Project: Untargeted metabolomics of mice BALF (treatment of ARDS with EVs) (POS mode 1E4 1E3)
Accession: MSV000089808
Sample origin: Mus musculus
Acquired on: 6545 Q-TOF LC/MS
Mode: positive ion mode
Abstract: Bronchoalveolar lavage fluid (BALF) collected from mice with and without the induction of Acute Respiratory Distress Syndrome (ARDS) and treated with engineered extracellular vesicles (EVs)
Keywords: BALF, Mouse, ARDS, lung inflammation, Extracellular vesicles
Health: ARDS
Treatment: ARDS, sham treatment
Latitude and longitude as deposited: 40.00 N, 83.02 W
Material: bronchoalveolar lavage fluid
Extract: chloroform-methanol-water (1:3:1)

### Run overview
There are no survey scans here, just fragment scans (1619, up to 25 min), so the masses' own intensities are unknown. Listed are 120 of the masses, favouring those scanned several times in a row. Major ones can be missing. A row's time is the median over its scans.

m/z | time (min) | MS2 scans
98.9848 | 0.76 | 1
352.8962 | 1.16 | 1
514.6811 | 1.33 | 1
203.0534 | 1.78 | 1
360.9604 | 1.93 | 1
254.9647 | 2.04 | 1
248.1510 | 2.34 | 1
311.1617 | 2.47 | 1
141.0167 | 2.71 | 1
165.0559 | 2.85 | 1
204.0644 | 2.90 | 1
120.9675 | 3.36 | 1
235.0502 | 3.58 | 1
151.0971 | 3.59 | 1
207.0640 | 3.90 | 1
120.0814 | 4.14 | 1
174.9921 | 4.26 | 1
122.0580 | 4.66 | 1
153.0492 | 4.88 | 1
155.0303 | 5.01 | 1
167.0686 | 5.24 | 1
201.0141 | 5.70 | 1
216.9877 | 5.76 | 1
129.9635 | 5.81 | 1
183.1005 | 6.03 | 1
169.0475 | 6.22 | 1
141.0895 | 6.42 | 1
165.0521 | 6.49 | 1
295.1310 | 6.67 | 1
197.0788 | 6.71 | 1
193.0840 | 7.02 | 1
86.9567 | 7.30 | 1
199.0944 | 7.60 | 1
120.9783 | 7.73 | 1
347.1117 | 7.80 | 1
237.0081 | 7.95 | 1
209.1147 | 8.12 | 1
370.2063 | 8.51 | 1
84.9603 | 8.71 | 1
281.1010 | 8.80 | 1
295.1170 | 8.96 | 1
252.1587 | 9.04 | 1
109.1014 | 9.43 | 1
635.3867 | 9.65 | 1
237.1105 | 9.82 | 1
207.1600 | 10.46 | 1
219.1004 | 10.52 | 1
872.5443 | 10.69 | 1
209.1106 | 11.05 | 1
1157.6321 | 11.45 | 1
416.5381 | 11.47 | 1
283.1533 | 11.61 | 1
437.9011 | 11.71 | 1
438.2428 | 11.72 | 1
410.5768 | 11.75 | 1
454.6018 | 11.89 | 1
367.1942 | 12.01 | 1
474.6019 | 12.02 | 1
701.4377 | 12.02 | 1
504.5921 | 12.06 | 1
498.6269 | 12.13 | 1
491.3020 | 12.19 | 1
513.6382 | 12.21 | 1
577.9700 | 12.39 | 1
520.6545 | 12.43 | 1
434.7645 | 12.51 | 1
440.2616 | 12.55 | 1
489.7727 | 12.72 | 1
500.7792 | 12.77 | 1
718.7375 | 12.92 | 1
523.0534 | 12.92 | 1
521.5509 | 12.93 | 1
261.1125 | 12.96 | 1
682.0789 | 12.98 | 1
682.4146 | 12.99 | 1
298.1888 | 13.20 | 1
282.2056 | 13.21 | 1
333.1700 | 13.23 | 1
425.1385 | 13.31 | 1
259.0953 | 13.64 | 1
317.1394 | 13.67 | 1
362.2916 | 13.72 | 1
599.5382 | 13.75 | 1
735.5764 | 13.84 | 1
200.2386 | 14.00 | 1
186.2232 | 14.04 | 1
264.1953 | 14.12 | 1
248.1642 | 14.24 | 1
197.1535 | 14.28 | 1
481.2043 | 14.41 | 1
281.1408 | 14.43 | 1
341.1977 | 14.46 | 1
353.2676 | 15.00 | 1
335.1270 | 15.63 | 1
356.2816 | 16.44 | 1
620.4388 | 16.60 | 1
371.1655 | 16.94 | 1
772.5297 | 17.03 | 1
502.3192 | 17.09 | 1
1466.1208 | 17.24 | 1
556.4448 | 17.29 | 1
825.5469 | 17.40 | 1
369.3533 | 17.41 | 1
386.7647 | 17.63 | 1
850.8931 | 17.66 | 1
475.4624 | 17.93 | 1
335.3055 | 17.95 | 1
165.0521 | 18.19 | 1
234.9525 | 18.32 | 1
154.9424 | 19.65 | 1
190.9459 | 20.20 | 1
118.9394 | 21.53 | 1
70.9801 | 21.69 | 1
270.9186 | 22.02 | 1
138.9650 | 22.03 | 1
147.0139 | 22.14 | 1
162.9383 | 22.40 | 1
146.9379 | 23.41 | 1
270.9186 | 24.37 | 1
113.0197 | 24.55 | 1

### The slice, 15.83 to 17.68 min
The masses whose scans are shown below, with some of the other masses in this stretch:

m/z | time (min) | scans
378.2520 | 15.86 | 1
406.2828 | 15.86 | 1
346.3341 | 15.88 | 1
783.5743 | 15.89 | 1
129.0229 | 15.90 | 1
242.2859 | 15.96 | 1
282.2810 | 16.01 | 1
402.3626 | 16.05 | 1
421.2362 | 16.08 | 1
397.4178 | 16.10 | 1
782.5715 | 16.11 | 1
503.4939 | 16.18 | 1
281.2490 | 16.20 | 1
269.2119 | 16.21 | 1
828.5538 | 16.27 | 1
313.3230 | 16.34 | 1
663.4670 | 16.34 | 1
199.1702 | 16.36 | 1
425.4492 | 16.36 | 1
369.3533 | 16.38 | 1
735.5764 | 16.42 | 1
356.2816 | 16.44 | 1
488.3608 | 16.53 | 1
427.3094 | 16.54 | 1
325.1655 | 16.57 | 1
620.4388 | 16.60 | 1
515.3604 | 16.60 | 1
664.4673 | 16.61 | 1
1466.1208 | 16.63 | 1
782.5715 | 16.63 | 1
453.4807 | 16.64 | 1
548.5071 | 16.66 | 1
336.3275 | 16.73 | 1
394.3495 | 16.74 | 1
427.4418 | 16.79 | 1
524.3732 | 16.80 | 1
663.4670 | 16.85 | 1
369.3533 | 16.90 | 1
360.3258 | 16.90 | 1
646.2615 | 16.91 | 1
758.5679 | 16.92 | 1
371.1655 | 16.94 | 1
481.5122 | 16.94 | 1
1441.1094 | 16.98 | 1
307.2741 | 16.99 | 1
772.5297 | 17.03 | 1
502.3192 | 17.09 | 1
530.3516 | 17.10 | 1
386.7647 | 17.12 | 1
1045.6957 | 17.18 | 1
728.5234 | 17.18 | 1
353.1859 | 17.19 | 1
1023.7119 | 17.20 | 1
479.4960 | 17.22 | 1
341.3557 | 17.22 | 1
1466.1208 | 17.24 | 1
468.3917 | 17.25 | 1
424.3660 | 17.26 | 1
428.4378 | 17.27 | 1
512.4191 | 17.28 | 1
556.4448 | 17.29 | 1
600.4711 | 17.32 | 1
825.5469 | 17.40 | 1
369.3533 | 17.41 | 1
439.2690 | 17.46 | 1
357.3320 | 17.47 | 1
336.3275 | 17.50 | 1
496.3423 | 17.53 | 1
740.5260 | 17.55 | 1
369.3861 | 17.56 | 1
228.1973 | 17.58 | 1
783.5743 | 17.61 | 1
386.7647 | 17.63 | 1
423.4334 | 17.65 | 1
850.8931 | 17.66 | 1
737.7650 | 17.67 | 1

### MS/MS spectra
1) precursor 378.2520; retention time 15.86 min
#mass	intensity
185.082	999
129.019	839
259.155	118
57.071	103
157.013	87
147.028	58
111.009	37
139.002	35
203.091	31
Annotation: Tributyl citrate, C18H32O7, [M+NH4]+, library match (level 2). SMILES CCCCOC(=O)CC(O)(CC(=O)OCCCC)C(=O)OCCCC.
Fragment ions:
  m/z 57.071 C4H9+
  m/z 111.009 C5H3O3+
  m/z 129.019 C5H5O4+
  m/z 185.082 C9H13O4+
  m/z 259.155 C13H23O5+ loss of C5H13NO2

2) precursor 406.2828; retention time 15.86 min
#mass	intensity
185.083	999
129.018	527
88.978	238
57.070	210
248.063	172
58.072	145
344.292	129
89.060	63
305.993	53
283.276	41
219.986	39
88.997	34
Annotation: Not annotated.

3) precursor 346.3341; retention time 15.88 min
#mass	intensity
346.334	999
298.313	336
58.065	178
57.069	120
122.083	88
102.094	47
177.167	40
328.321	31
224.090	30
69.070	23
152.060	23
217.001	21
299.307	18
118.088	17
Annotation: The ion is C20H44NO3+.
Fragment ions:
  m/z 57.069 C4H9+
  m/z 58.065 C3H8N+
  m/z 69.070 C5H9+
  m/z 118.088 C5H12NO2+
  m/z 298.313 C19H40NO+ loss of CH4O2
  m/z 328.321 C20H42NO2+ loss of H2O
  m/z 346.334 C20H44NO3+ precursor
Chance of each structure for C20H40O3 [M+NH4]+:
  0.12 Glycol stearate, CCCCCCCCCCCCCCCCCC(=O)OCCO
  0.88 other

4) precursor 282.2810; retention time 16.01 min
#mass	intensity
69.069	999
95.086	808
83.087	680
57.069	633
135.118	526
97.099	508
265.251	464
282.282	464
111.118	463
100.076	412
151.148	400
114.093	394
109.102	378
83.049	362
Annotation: The ion is C18H36NO+.
Fragment ions:
  m/z 69.069 C5H9+
  m/z 83.049 C5H7O+ loss of C13H29N
  m/z 95.086 C7H11+ loss of C11H25NO
  m/z 100.076 C5H10NO+ loss of C13H26
  m/z 109.102 C8H13+ loss of C10H23NO
  m/z 111.118 C8H15+ loss of C10H21NO
  m/z 135.118 C10H15+
  m/z 151.148 C11H19+ loss of C7H17NO
  m/z 282.282 C18H36NO+ precursor

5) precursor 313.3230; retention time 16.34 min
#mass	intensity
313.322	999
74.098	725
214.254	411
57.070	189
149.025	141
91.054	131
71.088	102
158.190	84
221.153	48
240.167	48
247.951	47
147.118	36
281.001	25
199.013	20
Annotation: Ion formula probably C19H41N2O+. The call may need more than this one scan.
Fragment ions:
  m/z 57.070 C4H9+
  m/z 74.098 C4H12N+
  m/z 91.054 C7H7+
  m/z 158.190 C10H24N+ loss of C9H17NO
  m/z 214.254 C14H32N+ loss of C5H9NO
  m/z 313.322 C19H41N2O+ precursor
Chance of each structure for C19H40N2O [M+H]+:
  0.32 1-decyl-3-octylurea, CCCCCCCCCCNC(=O)NCCCCCCCC
  0.68 other

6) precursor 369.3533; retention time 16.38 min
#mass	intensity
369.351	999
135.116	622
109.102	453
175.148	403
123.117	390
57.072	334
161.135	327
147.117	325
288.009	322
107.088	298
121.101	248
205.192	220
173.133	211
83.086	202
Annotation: The ion is C27H45+.

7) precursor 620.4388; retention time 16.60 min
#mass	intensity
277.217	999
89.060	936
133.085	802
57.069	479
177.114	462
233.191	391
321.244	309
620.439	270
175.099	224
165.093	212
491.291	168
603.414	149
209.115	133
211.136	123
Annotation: Likely formula C32H58O10 ([M+NH4]+, ion C32H62NO10+).
Fragment ions:
  m/z 57.069 C4H9+
  m/z 89.060 C4H9O2+
  m/z 133.085 C6H13O3+
  m/z 211.136 C15H17N+•
  m/z 233.191 C16H25O+
  m/z 277.217 C18H29O2+
  m/z 321.244 C20H33O3+
  m/z 603.414 C32H59O10+ loss of NH3
  m/z 620.439 C32H62NO10+ precursor
Chance of each structure for C32H58O10 [M+NH4]+:
  0.48 Igepal CA, CC(C)(C)CC(C)(C)c1ccc(OCCOCCOCCOCCOCCOCCOCCOCCOCCO)cc1
  0.10 CCCCCCCCc1ccc(OCCOCCOCCOCCOCCOCCOCCOCCOCCO)cc1
  0.42 other

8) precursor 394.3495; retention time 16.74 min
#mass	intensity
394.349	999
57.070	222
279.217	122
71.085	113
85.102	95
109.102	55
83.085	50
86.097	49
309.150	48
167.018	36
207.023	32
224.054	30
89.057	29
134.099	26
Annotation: Unassigned.

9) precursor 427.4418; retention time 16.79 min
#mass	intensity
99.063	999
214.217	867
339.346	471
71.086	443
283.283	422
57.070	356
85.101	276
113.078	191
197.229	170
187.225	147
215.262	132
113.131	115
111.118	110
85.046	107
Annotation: Unassigned.

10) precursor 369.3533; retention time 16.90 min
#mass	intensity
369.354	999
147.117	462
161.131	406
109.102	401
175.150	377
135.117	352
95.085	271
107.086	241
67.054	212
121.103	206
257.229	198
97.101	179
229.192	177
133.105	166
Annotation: Likely formula C27H48O2 ([M+H-2H2O]+, ion C27H45+). Likely class: Steroids and steroid derivatives.
Fragment ions:
  m/z 67.054 C5H7+
  m/z 95.085 C7H11+
  m/z 97.101 C7H13+
  m/z 107.086 C8H11+
  m/z 109.102 C8H13+
  m/z 135.117 C10H15+
  m/z 147.117 C11H15+
  m/z 369.354 C27H45+ precursor
Chance of each structure for C27H48O2 [M+H-2H2O]+:
  0.13 5-beta-cholestan-3-beta,6-beta-diol, CC(C)CCCC(C)C1CCC2C3CC(O)C4CC(O)CCC4(C)C3CCC12C
  0.06 CC(C)CCCC(C)C1CCC2C3CCC4CC(O)CC(O)C4(C)C3CCC12C
  0.05 5beta-cholestane-3alpha,7alpha-diol, CC(C)CCCC(C)C1CCC2C3C(O)CC4CC(O)CCC4(C)C3CCC12C
  0.05 5alpha-Hydroxycholesterol, CC(C)CCCC(C)C1CCC2C3CCC4(O)CC(O)CCC4(C)C3CCC12C
  0.71 other

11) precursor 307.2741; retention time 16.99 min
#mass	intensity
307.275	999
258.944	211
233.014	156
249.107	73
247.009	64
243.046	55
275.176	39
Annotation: The ion is C17H36N2NaO+. Another ion of the same compound would help confirm this.

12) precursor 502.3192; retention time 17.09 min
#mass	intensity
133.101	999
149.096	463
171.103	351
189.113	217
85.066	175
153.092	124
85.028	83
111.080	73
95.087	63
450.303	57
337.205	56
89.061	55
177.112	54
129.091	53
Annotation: [M+NH4]+ of C29H40O6, probably CCCc1ccc(C2OC(C(O)CO)C3OC(c4ccc(CCC)cc4)OC(CCC)C3O2)cc1.
Fragment ions:
  m/z 85.028 C4H5O2+
  m/z 85.066 C5H9O+
  m/z 95.087 C7H11+
  m/z 129.091 C7H13O2+
  m/z 133.101 C10H13+
  m/z 149.096 C10H13O+
  m/z 153.092 C9H13O2+
  m/z 171.103 C9H15O3+
  m/z 189.113 C9H17O4+
Chance of each structure for C29H40O6 [M+NH4]+:
  0.78 CCCc1ccc(C2OC(C(O)CO)C3OC(c4ccc(CCC)cc4)OC(CCC)C3O2)cc1
  0.22 other

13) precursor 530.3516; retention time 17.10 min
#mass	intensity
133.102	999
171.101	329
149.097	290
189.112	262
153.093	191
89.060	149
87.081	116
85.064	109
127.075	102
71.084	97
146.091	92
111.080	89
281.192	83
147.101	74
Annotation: Likely formula C31H44O6 ([M+NH4]+, ion C31H48NO6+).
Fragment ions:
  m/z 87.081 C5H11O+
  m/z 111.080 C7H11O+
  m/z 127.075 C7H11O2+
  m/z 133.102 C10H13+
  m/z 149.097 C10H13O+
  m/z 171.101 C9H15O3+
  m/z 189.112 C9H17O4+
  m/z 281.192 C20H25O+

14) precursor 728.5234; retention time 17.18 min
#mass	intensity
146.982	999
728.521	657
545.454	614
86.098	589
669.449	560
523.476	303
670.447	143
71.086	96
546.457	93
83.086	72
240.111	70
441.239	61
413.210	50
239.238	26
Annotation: Likely formula C38H76NO8P ([M+Na]+, ion C38H76NNaO8P+).
Fragment ions:
  m/z 71.086 C5H11+
  m/z 83.086 C6H11+
  m/z 86.098 C5H12N+
  m/z 146.982 C2H5NaO4P+
  m/z 441.239 C21H39NaO6P+
  m/z 523.476 C33H63O4+
  m/z 545.454 C33H62NaO4+ loss of C5H14NO4P
  m/z 669.449 C35H67NaO8P+ loss of C3H9N
  m/z 670.447 C34H66NNaO8P+ loss of C4H10
  m/z 728.521 C38H76NNaO8P+ precursor

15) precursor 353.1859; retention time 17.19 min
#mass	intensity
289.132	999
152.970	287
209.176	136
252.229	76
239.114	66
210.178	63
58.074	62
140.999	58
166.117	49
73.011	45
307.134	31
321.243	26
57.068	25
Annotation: Ion formula probably C21H25N2O3+. A better scan would help confirm this.

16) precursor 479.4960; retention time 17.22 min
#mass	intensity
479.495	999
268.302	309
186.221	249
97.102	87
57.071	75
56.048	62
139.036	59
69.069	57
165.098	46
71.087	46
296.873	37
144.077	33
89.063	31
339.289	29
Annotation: No annotation.

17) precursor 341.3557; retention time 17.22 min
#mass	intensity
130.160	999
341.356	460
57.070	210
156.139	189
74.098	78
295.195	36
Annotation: Likely formula C21H44N2O ([M+H]+, ion C21H45N2O+).
Fragment ions:
  m/z 57.070 C4H9+
  m/z 130.160 C8H20N+
  m/z 156.139 C9H18NO+ loss of C12H27N
  m/z 341.356 C21H45N2O+ precursor
Chance of each structure for C21H44N2O [M+H]+:
  0.48 1,1-dibutyl-3-dodecylurea, CCCCCCCCCCCCNC(=O)N(CCCC)CCCC
  0.52 other

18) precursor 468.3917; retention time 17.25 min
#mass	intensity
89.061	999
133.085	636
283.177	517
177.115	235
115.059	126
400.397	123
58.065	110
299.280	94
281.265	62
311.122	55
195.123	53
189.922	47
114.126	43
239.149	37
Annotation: Ion formula probably C24H54NO7+. A better scan would help confirm this.
Fragment ions:
  m/z 195.123 C8H19O5+
  m/z 283.177 C12H27O7+ loss of C12H27N

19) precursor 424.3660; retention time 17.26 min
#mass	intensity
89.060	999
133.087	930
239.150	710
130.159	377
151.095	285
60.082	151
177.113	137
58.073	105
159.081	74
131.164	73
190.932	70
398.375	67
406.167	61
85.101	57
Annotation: The ion is C22H50NO6+. Likely class: Organooxygen compounds.
Fragment ions:
  m/z 85.101 C6H13+
  m/z 239.150 C10H23O6+ loss of C12H27N

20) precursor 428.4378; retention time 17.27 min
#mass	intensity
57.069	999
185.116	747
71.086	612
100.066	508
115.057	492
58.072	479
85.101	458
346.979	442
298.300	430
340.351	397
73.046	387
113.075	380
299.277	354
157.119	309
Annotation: Unassigned.

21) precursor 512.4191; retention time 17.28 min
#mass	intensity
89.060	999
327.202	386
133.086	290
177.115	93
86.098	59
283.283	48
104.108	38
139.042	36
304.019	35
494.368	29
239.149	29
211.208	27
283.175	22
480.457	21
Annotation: Likely formula C26H54O8 ([M+NH4]+, ion C26H58NO8+).
Fragment ions:
  m/z 89.060 C4H9O2+
  m/z 133.086 C6H13O3+
  m/z 327.202 C14H31O8+ loss of C12H27N

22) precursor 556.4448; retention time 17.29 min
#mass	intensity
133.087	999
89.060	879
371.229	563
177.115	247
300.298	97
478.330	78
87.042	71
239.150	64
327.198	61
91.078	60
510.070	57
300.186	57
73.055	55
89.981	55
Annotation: The ion is C28H62NO9+. A better scan would help confirm this.
Fragment ions:
  m/z 89.060 C4H9O2+
  m/z 177.115 C11H15NO+•
  m/z 239.150 C10H23O6+
  m/z 371.229 C16H35O9+ loss of C12H27N

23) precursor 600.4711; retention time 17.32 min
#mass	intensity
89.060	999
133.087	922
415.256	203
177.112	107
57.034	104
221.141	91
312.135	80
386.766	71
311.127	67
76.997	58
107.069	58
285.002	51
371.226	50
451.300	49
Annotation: [M+NH4]+ of C30H62O10; probably Polidocanol, CCCCCCCCCCCCOCCOCCOCCOCCOCCOCCOCCOCCOCCO or a near isomer. Likely class: Organooxygen compounds.
Fragment ions:
  m/z 57.034 C3H5O+
  m/z 89.060 C4H9O2+
  m/z 133.087 C6H13O3+
  m/z 177.112 C8H17O4+
  m/z 415.256 C18H39O10+ loss of C12H27N

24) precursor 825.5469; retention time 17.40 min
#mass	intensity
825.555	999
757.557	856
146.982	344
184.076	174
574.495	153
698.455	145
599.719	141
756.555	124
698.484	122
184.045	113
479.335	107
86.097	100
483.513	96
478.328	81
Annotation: No confident match or formula.

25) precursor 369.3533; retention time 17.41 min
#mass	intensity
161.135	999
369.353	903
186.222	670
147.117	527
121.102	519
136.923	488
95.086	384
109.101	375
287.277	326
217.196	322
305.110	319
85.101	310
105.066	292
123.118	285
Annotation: The ion is C27H45+.

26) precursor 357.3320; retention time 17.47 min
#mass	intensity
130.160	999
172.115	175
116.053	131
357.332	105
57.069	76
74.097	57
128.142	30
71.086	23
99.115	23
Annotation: Likely formula C21H44N2S ([M+H]+, ion C21H45N2S+).
Fragment ions:
  m/z 74.097 C4H12N+
  m/z 116.053 C5H10NS+
  m/z 130.160 C8H20N+
  m/z 172.115 C9H18NS+ loss of C12H27N
  m/z 357.332 C21H45N2S+ precursor
Chance of each structure for C21H44N2S [M+H]+:
  0.22 CCCCCCCCCCCCNC(=S)N(CCCC)CCCC (in silico)
  0.78 other

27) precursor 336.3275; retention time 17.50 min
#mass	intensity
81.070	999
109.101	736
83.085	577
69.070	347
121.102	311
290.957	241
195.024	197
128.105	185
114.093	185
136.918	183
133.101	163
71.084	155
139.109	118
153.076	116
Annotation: The ion is C22H42NO+.
Fragment ions:
  m/z 69.070 C5H9+
  m/z 81.070 C6H9+
  m/z 109.101 C8H13+
  m/z 121.102 C9H13+
  m/z 133.101 C10H13+

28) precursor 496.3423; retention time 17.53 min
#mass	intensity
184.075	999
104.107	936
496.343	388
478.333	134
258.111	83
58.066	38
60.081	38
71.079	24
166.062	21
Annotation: LPC 16:0, C24H50NO7P, [M+H]+; lysophosphatidylcholine by its class-specific fragments.
Fragment ions:
  m/z 104.107 C5H14NO+
  m/z 184.075 C12H10NO+
  m/z 258.111 C8H21NO6P+
  m/z 478.333 C24H49NO6P+ loss of H2O
  m/z 496.343 C24H51NO7P+ precursor

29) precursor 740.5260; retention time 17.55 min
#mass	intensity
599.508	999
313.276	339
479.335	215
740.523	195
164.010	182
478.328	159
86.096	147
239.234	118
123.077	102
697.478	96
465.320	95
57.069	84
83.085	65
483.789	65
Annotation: Likely formula C41H74NO8P ([M+H]+, ion C41H75NO8P+).
Fragment ions:
  m/z 83.085 C6H11+
  m/z 86.096 C5H12N+
  m/z 313.276 C22H35N+•
  m/z 599.508 C39H67O4+ loss of C2H8NO4P
  m/z 740.523 C41H75NO8P+ precursor

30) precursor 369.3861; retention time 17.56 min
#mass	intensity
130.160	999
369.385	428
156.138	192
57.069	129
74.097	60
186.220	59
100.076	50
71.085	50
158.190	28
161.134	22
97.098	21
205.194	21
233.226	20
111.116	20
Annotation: Likely formula C23H48N2O ([M+H]+, ion C23H49N2O+).
Fragment ions:
  m/z 71.085 C5H11+
  m/z 74.097 C4H12N+
  m/z 100.076 C5H10NO+
  m/z 130.160 C8H20N+
  m/z 156.138 C9H18NO+
  m/z 369.385 C23H49N2O+ precursor
Chance of each structure for C23H48N2O [M+H]+:
  0.14 CCCCCCCCCCCCCCNC(=O)N(CCCC)CCCC (in silico)
  0.86 other

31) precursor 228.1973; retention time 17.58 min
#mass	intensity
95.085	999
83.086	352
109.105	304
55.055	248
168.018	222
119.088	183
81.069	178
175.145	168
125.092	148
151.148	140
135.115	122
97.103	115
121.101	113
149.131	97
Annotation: Ion formula probably C13H26NO2+. The call may need more than this one scan.
Fragment ions:
  m/z 55.055 C4H7+ loss of C9H19NO2
  m/z 83.086 C6H11+ loss of C7H15NO2
  m/z 95.085 C7H11+ loss of C6H15NO2
  m/z 121.101 C9H13+
  m/z 151.148 C11H19+ loss of C2H7NO2

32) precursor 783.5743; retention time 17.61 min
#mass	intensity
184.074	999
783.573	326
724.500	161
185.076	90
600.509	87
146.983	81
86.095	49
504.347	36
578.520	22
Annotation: Ion formula probably C42H82NNaO8P+. The selected precursor is its M+1 isotope peak.

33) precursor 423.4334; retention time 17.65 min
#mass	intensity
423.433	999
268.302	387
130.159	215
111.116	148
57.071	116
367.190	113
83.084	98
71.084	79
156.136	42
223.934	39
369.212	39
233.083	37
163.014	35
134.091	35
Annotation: Ion formula probably C27H55N2O+.
Fragment ions:
  m/z 57.071 C4H9+
  m/z 130.159 C8H20N+
  m/z 268.302 C18H38N+ loss of C9H17NO
  m/z 423.433 C27H55N2O+ precursor

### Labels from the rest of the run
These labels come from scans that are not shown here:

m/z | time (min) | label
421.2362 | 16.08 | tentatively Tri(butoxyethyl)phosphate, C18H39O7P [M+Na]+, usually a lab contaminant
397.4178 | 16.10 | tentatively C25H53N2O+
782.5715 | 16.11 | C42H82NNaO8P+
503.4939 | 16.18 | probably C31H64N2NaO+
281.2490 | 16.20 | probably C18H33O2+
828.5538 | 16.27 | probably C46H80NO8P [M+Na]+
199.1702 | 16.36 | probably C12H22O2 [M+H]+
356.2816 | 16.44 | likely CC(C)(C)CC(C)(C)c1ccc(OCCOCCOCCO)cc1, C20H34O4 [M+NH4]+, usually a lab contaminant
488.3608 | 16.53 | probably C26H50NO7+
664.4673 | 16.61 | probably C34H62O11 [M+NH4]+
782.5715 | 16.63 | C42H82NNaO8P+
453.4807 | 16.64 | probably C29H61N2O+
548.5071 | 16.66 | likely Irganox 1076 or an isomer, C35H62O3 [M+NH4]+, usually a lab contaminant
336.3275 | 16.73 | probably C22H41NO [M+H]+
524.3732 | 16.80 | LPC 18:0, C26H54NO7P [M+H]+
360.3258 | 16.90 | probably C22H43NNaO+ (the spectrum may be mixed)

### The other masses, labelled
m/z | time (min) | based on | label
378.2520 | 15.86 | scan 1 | putatively Tributyl citrate, C18H32O7 [M+NH4]+, usually a lab contaminant
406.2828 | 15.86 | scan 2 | no label
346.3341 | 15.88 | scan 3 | C20H44NO3+
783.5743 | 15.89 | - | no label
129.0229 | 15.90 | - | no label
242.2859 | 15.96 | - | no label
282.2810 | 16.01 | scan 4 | C18H36NO+
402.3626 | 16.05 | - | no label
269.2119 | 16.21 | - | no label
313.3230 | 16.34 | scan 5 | tentatively C19H41N2O+
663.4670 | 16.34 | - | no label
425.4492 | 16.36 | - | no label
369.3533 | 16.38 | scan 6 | probably C27H45+
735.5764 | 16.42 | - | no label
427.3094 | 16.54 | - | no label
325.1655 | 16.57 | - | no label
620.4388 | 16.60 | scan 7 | probably C32H58O10 [M+NH4]+
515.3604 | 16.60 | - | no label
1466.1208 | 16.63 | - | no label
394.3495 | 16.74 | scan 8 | no label
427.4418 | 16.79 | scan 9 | no label
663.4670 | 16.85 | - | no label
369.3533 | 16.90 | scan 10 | probably C27H48O2 [M+H-2H2O]+
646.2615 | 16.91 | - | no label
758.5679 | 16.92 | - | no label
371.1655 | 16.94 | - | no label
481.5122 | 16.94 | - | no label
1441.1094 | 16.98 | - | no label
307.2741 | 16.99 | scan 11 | probably C17H36N2NaO+
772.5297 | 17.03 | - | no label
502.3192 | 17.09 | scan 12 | likely CCCc1ccc(C2OC(C(O)CO)C3OC(c4ccc(CCC)cc4)OC(CCC)C3O2)cc1, C29H40O6 [M+NH4]+
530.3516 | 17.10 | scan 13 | probably C31H44O6 [M+NH4]+
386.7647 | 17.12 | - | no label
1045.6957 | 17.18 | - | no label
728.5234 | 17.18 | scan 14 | probably C38H76NO8P [M+Na]+
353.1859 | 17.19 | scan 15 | tentatively C21H25N2O3+
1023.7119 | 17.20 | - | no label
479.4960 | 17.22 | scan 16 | no label
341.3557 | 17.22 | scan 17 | probably C21H44N2O [M+H]+
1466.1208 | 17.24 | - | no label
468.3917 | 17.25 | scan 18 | tentatively C24H54NO7+, in a PEG-type series, so probably a contaminant
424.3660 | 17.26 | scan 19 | C22H50NO6+, in a PEG-type series, so probably a contaminant
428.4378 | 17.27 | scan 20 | no label
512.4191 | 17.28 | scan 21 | probably C26H54O8 [M+NH4]+, in a PEG-type series, so probably a contaminant
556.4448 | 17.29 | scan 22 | probably C28H62NO9+, in a PEG-type series, so probably a contaminant
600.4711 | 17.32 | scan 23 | likely Polidocanol or an isomer, C30H62O10 [M+NH4]+, usually a lab contaminant
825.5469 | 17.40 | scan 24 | no label
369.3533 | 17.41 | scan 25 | probably C27H45+
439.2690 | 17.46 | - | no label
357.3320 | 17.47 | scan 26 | probably C21H44N2S [M+H]+
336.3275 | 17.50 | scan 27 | C22H42NO+
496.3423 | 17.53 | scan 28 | LPC 16:0, C24H50NO7P [M+H]+
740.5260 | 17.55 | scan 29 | probably C41H74NO8P [M+H]+
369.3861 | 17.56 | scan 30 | probably C23H48N2O [M+H]+
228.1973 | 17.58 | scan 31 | tentatively C13H26NO2+
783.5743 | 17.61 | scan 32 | perhaps an isotope peak of C42H82NNaO8P+
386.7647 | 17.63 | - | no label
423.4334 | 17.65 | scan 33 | tentatively C27H55N2O+
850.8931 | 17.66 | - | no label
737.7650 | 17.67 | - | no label